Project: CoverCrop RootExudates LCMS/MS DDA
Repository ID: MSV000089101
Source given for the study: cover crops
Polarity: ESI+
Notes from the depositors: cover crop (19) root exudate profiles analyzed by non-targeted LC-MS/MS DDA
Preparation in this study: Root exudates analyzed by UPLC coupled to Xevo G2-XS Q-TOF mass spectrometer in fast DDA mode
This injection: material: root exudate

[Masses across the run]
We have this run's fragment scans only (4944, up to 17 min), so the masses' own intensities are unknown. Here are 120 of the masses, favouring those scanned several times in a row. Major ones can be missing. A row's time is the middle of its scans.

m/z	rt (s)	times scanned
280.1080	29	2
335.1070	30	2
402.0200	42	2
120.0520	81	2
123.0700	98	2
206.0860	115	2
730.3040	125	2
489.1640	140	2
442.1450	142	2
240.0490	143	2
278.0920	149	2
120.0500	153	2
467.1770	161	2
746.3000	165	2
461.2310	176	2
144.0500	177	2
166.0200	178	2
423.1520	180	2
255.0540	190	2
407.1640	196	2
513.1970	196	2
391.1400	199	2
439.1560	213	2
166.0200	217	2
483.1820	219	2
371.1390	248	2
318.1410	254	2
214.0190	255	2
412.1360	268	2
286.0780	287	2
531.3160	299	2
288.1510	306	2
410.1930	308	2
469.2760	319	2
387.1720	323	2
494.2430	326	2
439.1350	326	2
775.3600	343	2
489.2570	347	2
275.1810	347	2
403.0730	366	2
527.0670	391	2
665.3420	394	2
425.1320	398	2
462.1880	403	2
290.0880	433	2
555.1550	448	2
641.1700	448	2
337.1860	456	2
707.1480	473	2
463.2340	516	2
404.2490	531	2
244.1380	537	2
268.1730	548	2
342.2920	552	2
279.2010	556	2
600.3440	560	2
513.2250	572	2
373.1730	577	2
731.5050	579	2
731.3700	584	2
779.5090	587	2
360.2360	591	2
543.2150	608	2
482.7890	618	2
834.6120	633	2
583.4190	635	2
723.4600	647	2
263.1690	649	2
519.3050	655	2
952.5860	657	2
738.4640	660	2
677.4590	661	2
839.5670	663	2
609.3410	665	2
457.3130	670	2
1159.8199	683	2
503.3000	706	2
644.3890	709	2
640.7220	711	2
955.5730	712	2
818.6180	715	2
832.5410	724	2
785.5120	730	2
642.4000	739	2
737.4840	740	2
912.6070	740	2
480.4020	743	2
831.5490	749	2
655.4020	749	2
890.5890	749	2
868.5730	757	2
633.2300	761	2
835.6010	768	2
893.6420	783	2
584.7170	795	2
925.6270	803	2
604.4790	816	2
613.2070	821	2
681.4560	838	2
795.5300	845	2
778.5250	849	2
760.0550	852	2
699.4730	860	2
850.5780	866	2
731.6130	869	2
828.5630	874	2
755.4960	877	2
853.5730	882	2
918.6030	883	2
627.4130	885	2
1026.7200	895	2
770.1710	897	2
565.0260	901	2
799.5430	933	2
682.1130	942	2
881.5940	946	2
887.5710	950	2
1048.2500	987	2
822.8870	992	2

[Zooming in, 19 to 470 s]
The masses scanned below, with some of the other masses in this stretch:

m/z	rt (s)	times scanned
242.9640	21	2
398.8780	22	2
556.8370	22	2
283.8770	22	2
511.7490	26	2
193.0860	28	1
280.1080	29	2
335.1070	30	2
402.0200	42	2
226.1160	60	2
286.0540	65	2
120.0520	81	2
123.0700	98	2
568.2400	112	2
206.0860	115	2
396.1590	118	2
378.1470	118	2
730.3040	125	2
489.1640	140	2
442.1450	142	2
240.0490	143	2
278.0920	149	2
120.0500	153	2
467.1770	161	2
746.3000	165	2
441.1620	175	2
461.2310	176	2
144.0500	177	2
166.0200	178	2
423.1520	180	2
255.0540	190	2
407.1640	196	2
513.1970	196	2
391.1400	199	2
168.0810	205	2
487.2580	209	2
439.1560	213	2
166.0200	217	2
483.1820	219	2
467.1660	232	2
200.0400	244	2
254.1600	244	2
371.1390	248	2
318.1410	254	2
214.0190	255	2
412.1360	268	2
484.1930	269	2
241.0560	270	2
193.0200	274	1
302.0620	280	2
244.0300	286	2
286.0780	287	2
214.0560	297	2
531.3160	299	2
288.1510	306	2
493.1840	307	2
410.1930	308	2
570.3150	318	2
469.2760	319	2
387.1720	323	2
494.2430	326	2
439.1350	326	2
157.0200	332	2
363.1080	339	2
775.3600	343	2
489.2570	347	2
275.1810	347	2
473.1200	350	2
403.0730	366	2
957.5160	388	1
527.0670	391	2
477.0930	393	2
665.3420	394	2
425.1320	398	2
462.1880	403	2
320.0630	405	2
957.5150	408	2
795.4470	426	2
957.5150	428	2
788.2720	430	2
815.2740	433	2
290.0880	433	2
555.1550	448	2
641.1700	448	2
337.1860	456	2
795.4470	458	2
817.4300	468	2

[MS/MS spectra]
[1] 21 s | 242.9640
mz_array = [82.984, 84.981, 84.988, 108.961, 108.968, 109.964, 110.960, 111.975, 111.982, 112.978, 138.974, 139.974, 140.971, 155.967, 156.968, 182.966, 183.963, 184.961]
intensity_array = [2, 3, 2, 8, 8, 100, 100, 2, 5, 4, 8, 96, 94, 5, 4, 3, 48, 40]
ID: Reads as inorganic or metal-containing ion. Estimated probability 0.80.

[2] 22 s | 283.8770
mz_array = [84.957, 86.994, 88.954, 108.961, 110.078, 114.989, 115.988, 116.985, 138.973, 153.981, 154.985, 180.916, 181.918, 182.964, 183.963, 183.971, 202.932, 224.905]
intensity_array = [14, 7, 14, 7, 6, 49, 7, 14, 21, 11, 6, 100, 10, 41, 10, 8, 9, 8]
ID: Reads as inorganic or metal-containing ion. Estimated probability 0.80.

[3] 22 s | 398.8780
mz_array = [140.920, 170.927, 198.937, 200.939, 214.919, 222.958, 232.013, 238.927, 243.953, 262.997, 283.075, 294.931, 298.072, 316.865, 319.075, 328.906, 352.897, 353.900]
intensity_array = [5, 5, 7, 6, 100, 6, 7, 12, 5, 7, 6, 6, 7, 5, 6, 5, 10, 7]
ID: Reads as inorganic or metal-containing ion. Estimated probability 0.65.

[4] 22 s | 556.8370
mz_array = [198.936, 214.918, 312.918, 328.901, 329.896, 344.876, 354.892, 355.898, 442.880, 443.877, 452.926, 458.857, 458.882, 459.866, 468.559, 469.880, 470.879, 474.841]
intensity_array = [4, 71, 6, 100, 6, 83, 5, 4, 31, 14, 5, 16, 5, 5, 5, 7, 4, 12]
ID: Reads as inorganic or metal-containing ion. Estimated probability 0.80.

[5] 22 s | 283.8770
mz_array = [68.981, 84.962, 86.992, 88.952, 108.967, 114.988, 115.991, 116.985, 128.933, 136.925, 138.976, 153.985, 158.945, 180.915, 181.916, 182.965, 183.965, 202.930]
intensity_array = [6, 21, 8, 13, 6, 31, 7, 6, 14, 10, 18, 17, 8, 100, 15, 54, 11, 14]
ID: Reads as inorganic or metal-containing ion. Estimated probability 0.80.

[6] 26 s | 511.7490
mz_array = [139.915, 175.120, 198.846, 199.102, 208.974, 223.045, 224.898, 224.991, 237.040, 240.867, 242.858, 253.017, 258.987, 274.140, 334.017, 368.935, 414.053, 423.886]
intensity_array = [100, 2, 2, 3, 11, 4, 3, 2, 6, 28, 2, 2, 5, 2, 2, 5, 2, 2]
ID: Reads as inorganic or metal-containing ion. Estimated probability 0.65.

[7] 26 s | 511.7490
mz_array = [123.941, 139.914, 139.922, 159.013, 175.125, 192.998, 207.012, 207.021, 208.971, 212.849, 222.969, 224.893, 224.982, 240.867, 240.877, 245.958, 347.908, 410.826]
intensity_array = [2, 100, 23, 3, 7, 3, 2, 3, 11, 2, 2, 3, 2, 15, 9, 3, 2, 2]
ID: Reads as inorganic or metal-containing ion. Estimated probability 0.65.

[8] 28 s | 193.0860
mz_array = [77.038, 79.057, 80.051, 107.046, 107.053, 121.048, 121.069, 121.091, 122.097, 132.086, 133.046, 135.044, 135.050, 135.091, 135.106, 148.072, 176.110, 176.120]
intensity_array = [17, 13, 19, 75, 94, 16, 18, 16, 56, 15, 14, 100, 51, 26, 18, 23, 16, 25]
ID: Tentative composition C11H13O3+. Some main peaks are unassigned, so the spectrum may be mixed.

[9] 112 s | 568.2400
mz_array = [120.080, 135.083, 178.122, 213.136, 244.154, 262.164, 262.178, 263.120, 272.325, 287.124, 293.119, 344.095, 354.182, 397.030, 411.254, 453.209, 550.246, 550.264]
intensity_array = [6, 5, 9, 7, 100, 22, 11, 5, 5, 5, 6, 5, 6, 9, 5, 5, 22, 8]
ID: Tentative composition C27H38NO12+. Estimated probability 0.51.
Assigned peaks:
- 120.080 = C8H10N+
- 178.122 = C11H16NO+
- 244.154 = C12H22NO4+
- 262.164 = C12H24NO5+
- 293.119 = C19H17O3+
- 453.209 = C23H33O9+

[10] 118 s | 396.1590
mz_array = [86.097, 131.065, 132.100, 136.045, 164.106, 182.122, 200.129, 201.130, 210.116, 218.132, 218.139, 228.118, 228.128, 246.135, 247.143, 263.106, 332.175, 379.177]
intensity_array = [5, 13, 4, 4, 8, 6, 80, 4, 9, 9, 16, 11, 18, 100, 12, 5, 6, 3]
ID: Tentatively CCCCn1c(CCC(=O)O)nc2cc(S(=O)(=O)N3CCOCC3)ccc21 (C18H25N3O5S, [M+H]+). A better scan would help confirm this. Estimated probability 0.65.
Chance of each structure for C18H25N3O5S [M+H]+:
- CCCCn1c(CCC(=O)O)nc2cc(S(=O)(=O)N3CCOCC3)ccc21 0.65
- other 0.35
Assigned peaks:
- 86.097 = C5H12N+
- 131.065 = C5H11N2S+
- 164.106 = C10H14NO+
- 200.129 = C10H18NO3+
- 210.116 = C8H20NO3S+
- 218.132 = C9H20N3OS+
- 218.139 = C10H20NO4+
- 246.135 = C11H20NO5+
- 247.143 = C14H19N2O2+
- 263.106 = C10H19N2O4S+

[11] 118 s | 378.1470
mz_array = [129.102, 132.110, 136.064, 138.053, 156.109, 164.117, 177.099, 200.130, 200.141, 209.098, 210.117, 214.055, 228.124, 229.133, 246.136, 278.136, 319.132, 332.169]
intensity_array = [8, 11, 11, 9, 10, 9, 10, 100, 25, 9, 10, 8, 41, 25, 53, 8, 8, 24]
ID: Tentative composition C18H24N3O4S+. This ion alone may not settle the call. Estimated probability 0.53.
Assigned peaks:
- 129.102 = C6H13N2O+
- 164.117 = C9H14N3+
- 214.055 = C9H12NO3S+
- 228.124 = C11H18NO4+
- 229.133 = C14H17N2O+
- 278.136 = C15H20NO4+

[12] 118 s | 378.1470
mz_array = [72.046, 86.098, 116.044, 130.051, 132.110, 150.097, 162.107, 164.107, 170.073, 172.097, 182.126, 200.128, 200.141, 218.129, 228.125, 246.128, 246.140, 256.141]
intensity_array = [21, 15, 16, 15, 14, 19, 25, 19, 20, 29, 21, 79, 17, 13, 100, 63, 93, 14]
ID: Tentative composition C18H24N3O4S+. This ion alone may not settle the call. Estimated probability 0.53.
Assigned peaks:
- 86.098 = C5H12N+
- 116.044 = C3H6N3O2+
- 130.051 = C5H8NO3+
- 162.107 = C6H16N3S+
- 164.107 = C10H14NO+
- 172.097 = C8H14NO3+
- 200.128 = C10H18NO3+
- 218.129 = C12H16N3O+
- 228.125 = C11H18NO4+

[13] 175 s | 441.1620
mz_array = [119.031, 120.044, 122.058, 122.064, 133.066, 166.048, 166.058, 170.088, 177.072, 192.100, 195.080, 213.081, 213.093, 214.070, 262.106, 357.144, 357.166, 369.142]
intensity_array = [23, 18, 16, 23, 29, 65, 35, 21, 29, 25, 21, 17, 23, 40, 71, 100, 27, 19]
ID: Tentatively Aminopterin, Nc1nc(N)c2nc(CNc3ccc(C(=O)NC(CCC(=O)O)C(=O)O)cc3)cnc2n1 (C19H20N8O5, [M+H]+). Estimated probability 0.62.
Chance of each structure for C19H20N8O5 [M+H]+:
- Aminopterin, Nc1nc(N)c2nc(CNc3ccc(C(=O)NC(CCC(=O)O)C(=O)O)cc3)cnc2n1 0.62
- other 0.38
Assigned peaks:
- 120.044 = C7H6NO+
- 133.066 = C9H9O+
- 192.100 = C7H10N7+
- 357.144 = C15H17N8O3+
- 357.166 = C17H21N6O3+
- 369.142 = C16H17N8O3+

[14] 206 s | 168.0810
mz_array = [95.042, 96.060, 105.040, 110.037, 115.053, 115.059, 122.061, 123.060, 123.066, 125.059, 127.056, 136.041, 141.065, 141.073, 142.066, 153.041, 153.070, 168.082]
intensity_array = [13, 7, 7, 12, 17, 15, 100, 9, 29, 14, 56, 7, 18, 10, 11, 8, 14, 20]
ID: Tentative composition C12H10N+. This spectrum alone may not be enough to confirm it. Some main peaks are unassigned, so the spectrum may be mixed.

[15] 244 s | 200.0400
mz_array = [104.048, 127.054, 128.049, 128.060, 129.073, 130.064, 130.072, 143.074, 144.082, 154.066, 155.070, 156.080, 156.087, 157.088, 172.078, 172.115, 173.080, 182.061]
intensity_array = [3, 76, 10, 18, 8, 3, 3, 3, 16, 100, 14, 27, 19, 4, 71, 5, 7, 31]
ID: Probably not a sample metabolite as such: calcium adduct ion, CaC5H12N4S+. Estimated probability 0.50.

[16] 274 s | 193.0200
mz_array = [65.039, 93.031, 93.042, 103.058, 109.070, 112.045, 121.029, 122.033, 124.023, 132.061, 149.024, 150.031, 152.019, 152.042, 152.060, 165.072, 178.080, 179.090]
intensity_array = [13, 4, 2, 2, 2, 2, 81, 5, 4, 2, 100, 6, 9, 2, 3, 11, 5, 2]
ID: Probably not a sample metabolite as such: calcium adduct ion, CaC5H13O3S+. Estimated probability 0.51.

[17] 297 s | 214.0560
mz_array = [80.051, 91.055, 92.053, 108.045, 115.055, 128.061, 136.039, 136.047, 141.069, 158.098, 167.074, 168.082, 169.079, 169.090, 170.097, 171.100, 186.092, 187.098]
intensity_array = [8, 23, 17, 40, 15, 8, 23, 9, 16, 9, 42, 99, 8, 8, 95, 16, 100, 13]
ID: Probably not a sample metabolite as such: calcium adduct ion, CaC8H16NOS+. Estimated probability 0.50.

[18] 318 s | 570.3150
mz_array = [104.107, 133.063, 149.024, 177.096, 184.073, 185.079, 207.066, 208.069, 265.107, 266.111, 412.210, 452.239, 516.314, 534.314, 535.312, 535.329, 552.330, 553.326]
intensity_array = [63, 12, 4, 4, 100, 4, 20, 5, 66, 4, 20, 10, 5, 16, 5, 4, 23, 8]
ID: C29H49NO8P+; most likely C29H48NO8P as [M+H]+. No structure assigned. Estimated probability 0.79. Likely class: Glycerophospholipids. A better scan would help confirm this.
Assigned peaks:
- 104.107 = C5H14NO+
- 149.024 = C8H5O3+
- 184.073 = C5H15NO4P+
- 207.066 = C11H11O4+
- 265.107 = C14H17O5+
- 412.210 = C17H35NO8P+

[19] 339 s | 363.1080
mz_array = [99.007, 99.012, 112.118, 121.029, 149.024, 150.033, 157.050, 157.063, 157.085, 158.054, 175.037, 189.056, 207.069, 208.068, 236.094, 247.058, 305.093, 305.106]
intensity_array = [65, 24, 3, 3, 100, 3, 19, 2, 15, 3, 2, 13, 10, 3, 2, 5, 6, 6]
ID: Tentative composition C18H19O8+. This spectrum alone may not be enough to confirm it. Estimated probability 0.63.
Assigned peaks:
- 99.007 = C4H3O3+
- 149.024 = C8H5O3+
- 157.050 = C7H9O4+
- 157.085 = C8H13O3+
- 189.056 = C11H9O3+
- 247.058 = C13H11O5+

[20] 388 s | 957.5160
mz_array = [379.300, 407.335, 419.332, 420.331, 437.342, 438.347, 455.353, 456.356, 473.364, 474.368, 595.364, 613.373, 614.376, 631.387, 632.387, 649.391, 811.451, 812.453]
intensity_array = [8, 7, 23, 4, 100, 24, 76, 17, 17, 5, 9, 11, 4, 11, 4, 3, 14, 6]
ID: C48H77O19+; most likely C48H76O19 as [M+H]+. No structure assigned. Estimated probability 0.83.
Assigned peaks:
- 379.300 = C27H39O+
- 419.332 = C30H43O+
- 437.342 = C30H45O2+
- 455.353 = C30H47O3+
- 473.364 = C30H49O4+
- 613.373 = C36H53O8+
- 811.451 = C42H67O15+

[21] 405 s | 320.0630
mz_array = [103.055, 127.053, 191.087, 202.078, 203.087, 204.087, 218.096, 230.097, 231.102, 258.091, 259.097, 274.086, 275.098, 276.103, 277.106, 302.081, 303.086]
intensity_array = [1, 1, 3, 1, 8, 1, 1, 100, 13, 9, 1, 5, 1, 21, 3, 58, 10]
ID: Reads as metal adduct ion. Estimated probability 0.53.

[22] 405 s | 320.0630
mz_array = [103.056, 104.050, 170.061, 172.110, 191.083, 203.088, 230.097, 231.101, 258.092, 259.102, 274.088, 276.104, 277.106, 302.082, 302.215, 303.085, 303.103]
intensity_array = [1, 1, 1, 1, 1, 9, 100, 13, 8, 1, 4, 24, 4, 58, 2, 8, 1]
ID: Reads as metal adduct ion. Estimated probability 0.53.

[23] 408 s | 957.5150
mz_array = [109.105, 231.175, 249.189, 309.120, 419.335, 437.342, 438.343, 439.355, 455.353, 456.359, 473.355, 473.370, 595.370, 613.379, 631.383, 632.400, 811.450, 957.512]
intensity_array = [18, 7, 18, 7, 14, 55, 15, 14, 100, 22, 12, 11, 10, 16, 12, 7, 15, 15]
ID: C48H77O19+; most likely C48H76O19 as [M+H]+. No structure assigned. Estimated probability 0.79.
Assigned peaks:
- 231.175 = C16H23O+
- 309.120 = C12H21O9+
- 419.335 = C23H47O6+
- 437.342 = C30H45O2+
- 439.355 = C30H47O2+
- 455.353 = C30H47O3+
- 595.370 = C29H55O12+
- 631.383 = C36H55O9+
- 811.450 = C42H67O15+
- 957.512 = C48H77O19+ precursor

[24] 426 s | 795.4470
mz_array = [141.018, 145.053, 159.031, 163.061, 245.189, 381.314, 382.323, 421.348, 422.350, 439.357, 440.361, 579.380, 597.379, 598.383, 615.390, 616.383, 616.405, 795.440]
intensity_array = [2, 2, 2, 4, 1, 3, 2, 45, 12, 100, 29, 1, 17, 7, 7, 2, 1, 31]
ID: Likely CC1(C)CC(=O)C2(C)CCC3(C)C(=CCC4C5(C)CCC(OC6OC(C(=O)O)C(O)C(O)C6OC6OC(CO)C(O)C(O)C6O)C(C)(CO)C5CCC43C)C2C1 or a close isomer (C42H66O14, [M+H]+). Estimated probability 0.79.
Assigned peaks:
- 421.348 = C30H45O+
- 439.357 = C30H47O2+
- 615.390 = C36H55O8+

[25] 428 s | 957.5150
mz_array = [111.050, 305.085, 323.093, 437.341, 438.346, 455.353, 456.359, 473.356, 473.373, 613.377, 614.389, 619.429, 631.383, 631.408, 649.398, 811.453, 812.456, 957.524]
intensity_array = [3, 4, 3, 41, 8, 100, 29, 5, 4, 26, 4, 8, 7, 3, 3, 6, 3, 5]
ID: C48H77O19+; most likely C48H76O19 as [M+H]+. No structure assigned. Estimated probability 0.82.
Assigned peaks:
- 437.341 = C30H45O2+
- 455.353 = C30H47O3+
- 631.383 = C36H55O9+
- 811.453 = C42H67O15+

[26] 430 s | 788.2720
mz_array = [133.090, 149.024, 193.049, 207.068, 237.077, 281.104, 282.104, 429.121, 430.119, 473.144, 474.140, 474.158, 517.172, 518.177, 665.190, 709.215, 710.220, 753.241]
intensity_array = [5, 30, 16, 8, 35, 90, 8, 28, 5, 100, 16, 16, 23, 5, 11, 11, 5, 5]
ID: Tentative composition C38H46NO17+. Estimated probability 0.84.
Assigned peaks:
- 149.024 = C8H5O3+
- 193.049 = C10H9O4+
- 237.077 = C12H13O5+
- 281.104 = C14H17O6+
- 473.144 = C24H25O10+
- 474.140 = C23H24NO10+
- 709.215 = C36H37O15+
- 753.241 = C38H41O16+

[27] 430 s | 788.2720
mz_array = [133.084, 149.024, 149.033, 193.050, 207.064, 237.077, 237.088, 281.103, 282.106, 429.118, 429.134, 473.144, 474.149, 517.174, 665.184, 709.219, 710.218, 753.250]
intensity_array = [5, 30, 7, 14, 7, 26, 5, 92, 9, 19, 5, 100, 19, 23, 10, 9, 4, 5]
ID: C38H46NO17+; most likely C38H42O17 as [M+NH4]+. No structure assigned. Estimated probability 0.79.
Assigned peaks:
- 133.084 = C6H13O3+
- 149.024 = C8H5O3+
- 193.050 = C10H9O4+
- 207.064 = C11H11O4+
- 237.077 = C12H13O5+
- 281.103 = C14H17O6+
- 429.118 = C22H21O9+
- 429.134 = C26H21O6+
- 473.144 = C24H25O10+

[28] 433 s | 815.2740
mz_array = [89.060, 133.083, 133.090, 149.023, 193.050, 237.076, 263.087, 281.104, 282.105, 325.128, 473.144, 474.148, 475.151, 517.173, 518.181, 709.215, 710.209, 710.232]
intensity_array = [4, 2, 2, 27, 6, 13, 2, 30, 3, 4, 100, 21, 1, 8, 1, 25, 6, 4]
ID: C40H47O18+; most likely C40H46O18 as [M+H]+. No structure assigned. Estimated probability 0.81. Likely class: Benzene and substituted derivatives.
Chance of each structure for C40H46O18 [M+H]+:
- O=C(OCCOCCO)c1ccc(C(=O)OCCOCCOC(=O)c2ccc(C(=O)OCCOCCOC(=O)c3ccc(C(=O)OCCOCCO)cc3)cc2)cc1 0.18
- O=C(OCCOCCO)c1ccccc1C(=O)OCCOCCOC(=O)c1ccccc1C(=O)OCCOCCOC(=O)c1ccccc1C(=O)OCCOCCO (in silico) 0.03
- other 0.79
Assigned peaks:
- 149.023 = C8H5O3+
- 193.050 = C10H9O4+
- 237.076 = C12H13O5+
- 281.104 = C14H17O6+
- 473.144 = C24H25O10+
- 709.215 = C36H37O15+

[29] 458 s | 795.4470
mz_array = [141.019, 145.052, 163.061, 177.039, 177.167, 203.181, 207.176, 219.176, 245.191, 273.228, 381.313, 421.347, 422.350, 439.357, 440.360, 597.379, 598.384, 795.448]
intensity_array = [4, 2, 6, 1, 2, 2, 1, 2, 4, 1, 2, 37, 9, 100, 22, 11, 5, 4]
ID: Likely CC1(C)CC(=O)C2(C)CCC3(C)C(=CCC4C5(C)CCC(OC6OC(C(=O)O)C(O)C(O)C6OC6OC(CO)C(O)C(O)C6O)C(C)(CO)C5CCC43C)C2C1 or a close isomer (C42H66O14, [M+H]+). Estimated probability 0.79.
Assigned peaks:
- 141.019 = C6H5O4+
- 163.061 = C6H11O5+
- 245.191 = C17H25O+
- 421.347 = C30H45O+
- 439.357 = C30H47O2+
- 795.448 = C42H67O14+ precursor

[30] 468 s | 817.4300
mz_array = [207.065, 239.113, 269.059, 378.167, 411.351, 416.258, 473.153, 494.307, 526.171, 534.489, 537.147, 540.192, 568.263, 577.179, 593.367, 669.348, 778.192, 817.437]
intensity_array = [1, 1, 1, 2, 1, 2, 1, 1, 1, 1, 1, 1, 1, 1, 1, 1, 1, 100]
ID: [M+Na]+ of C42H66O14; a weak lead is CC1(C)CC(=O)C2(C)CCC3(C)C(=CCC4C5(C)CCC(OC6OC(C(=O)O)C(O)C(O)C6OC6OC(CO)C(O)C(O)C6O)C(C)(CO)C5CCC43C)C2C1 or something close to it. This ion alone may not settle the call. Estimated probability 0.64.
Assigned peaks:
- 239.113 = C9H19O7+
- 411.351 = C25H47O4+
- 817.437 = C42H66NaO14+ precursor

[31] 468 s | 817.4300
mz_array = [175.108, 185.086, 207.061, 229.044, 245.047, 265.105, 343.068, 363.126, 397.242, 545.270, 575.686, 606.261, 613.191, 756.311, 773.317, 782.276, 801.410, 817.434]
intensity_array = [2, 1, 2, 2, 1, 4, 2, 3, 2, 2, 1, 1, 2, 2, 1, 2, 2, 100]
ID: [M+Na]+ of C42H66O14; a weak lead is CC1(C)CC(=O)C2(C)CCC3(C)C(=CCC4C5(C)CCC(OC6OC(C(=O)O)C(O)C(O)C6OC6OC(CO)C(O)C(O)C6O)C(C)(CO)C5CCC43C)C2C1 or something close to it. This ion alone may not settle the call. Estimated probability 0.69.
Assigned peaks:
- 175.108 = C10H16NaO+
- 207.061 = C9H12NaO4+
- 343.068 = C14H15O10+
- 397.242 = C18H37O9+
- 801.410 = C41H62NaO14+
- 817.434 = C42H66NaO14+ precursor

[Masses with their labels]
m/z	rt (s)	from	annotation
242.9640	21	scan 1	probably an inorganic or metal-containing ion
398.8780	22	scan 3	probably an inorganic or metal-containing ion
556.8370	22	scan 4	probably an inorganic or metal-containing ion
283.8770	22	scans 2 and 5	probably an inorganic or metal-containing ion
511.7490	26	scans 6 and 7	probably an inorganic or metal-containing ion
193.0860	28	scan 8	tentatively C11H13O3+ (the spectrum may be mixed)
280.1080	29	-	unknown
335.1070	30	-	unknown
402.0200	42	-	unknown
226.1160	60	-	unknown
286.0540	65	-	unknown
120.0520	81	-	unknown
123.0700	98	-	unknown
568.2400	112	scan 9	tentatively C27H38NO12+
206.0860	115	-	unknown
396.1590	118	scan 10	tentatively CCCCn1c(CCC(=O)O)nc2cc(S(=O)(=O)N3CCOCC3)ccc21, C18H25N3O5S [M+H]+
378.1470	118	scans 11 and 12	tentatively C18H24N3O4S+
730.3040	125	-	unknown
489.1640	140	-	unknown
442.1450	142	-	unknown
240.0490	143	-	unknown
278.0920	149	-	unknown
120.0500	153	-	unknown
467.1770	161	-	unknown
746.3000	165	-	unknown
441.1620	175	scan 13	tentatively Aminopterin, C19H20N8O5 [M+H]+
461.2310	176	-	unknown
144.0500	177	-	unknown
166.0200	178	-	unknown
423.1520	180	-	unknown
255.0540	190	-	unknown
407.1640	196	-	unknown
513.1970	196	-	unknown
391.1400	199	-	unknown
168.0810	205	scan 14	tentatively C12H10N+ (the spectrum may be mixed)
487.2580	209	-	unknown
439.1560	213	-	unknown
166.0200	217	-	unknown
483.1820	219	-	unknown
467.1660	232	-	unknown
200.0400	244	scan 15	probably a calcium adduct ion
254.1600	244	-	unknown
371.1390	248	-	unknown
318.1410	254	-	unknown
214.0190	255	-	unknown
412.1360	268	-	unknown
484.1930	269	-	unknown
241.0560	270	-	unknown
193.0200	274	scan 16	probably a calcium adduct ion
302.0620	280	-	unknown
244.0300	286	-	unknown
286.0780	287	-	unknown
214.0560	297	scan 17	probably a calcium adduct ion
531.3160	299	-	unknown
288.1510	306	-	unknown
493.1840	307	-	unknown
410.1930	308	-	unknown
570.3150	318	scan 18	probably C29H48NO8P [M+H]+
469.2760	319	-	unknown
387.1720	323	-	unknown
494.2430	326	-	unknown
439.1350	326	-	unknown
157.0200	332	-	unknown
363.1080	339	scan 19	tentatively C18H19O8+
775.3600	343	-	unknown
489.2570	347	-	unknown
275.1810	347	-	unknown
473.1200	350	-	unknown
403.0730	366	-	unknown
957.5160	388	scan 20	probably C48H76O19 [M+H]+
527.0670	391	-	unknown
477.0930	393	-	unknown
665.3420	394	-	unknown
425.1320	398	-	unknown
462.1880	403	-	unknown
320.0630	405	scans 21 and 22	probably a metal adduct ion
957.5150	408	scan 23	probably C48H76O19 [M+H]+
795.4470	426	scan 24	likely CC1(C)CC(=O)C2(C)CCC3(C)C(=CCC4C5(C)CCC(OC6OC(C(=O)O)C(O)C(O)C6OC6OC(CO)C(O)C(O)C6O)C(C)(CO)C5CCC43C)C2C1 or an isomer, C42H66O14 [M+H]+
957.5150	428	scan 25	probably C48H76O19 [M+H]+
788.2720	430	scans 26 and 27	probably C38H42O17 [M+NH4]+
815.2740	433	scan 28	probably C40H46O18 [M+H]+
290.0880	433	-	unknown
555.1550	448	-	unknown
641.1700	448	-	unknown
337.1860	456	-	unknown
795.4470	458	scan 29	likely CC1(C)CC(=O)C2(C)CCC3(C)C(=CCC4C5(C)CCC(OC6OC(C(=O)O)C(O)C(O)C6OC6OC(CO)C(O)C(O)C6O)C(C)(CO)C5CCC43C)C2C1 or an isomer, C42H66O14 [M+H]+
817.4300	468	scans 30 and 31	tentatively CC1(C)CC(=O)C2(C)CCC3(C)C(=CCC4C5(C)CCC(OC6OC(C(=O)O)C(O)C(O)C6OC6OC(CO)C(O)C(O)C6O)C(C)(CO)C5CCC43C)C2C1 or an isomer, C42H66O14 [M+Na]+
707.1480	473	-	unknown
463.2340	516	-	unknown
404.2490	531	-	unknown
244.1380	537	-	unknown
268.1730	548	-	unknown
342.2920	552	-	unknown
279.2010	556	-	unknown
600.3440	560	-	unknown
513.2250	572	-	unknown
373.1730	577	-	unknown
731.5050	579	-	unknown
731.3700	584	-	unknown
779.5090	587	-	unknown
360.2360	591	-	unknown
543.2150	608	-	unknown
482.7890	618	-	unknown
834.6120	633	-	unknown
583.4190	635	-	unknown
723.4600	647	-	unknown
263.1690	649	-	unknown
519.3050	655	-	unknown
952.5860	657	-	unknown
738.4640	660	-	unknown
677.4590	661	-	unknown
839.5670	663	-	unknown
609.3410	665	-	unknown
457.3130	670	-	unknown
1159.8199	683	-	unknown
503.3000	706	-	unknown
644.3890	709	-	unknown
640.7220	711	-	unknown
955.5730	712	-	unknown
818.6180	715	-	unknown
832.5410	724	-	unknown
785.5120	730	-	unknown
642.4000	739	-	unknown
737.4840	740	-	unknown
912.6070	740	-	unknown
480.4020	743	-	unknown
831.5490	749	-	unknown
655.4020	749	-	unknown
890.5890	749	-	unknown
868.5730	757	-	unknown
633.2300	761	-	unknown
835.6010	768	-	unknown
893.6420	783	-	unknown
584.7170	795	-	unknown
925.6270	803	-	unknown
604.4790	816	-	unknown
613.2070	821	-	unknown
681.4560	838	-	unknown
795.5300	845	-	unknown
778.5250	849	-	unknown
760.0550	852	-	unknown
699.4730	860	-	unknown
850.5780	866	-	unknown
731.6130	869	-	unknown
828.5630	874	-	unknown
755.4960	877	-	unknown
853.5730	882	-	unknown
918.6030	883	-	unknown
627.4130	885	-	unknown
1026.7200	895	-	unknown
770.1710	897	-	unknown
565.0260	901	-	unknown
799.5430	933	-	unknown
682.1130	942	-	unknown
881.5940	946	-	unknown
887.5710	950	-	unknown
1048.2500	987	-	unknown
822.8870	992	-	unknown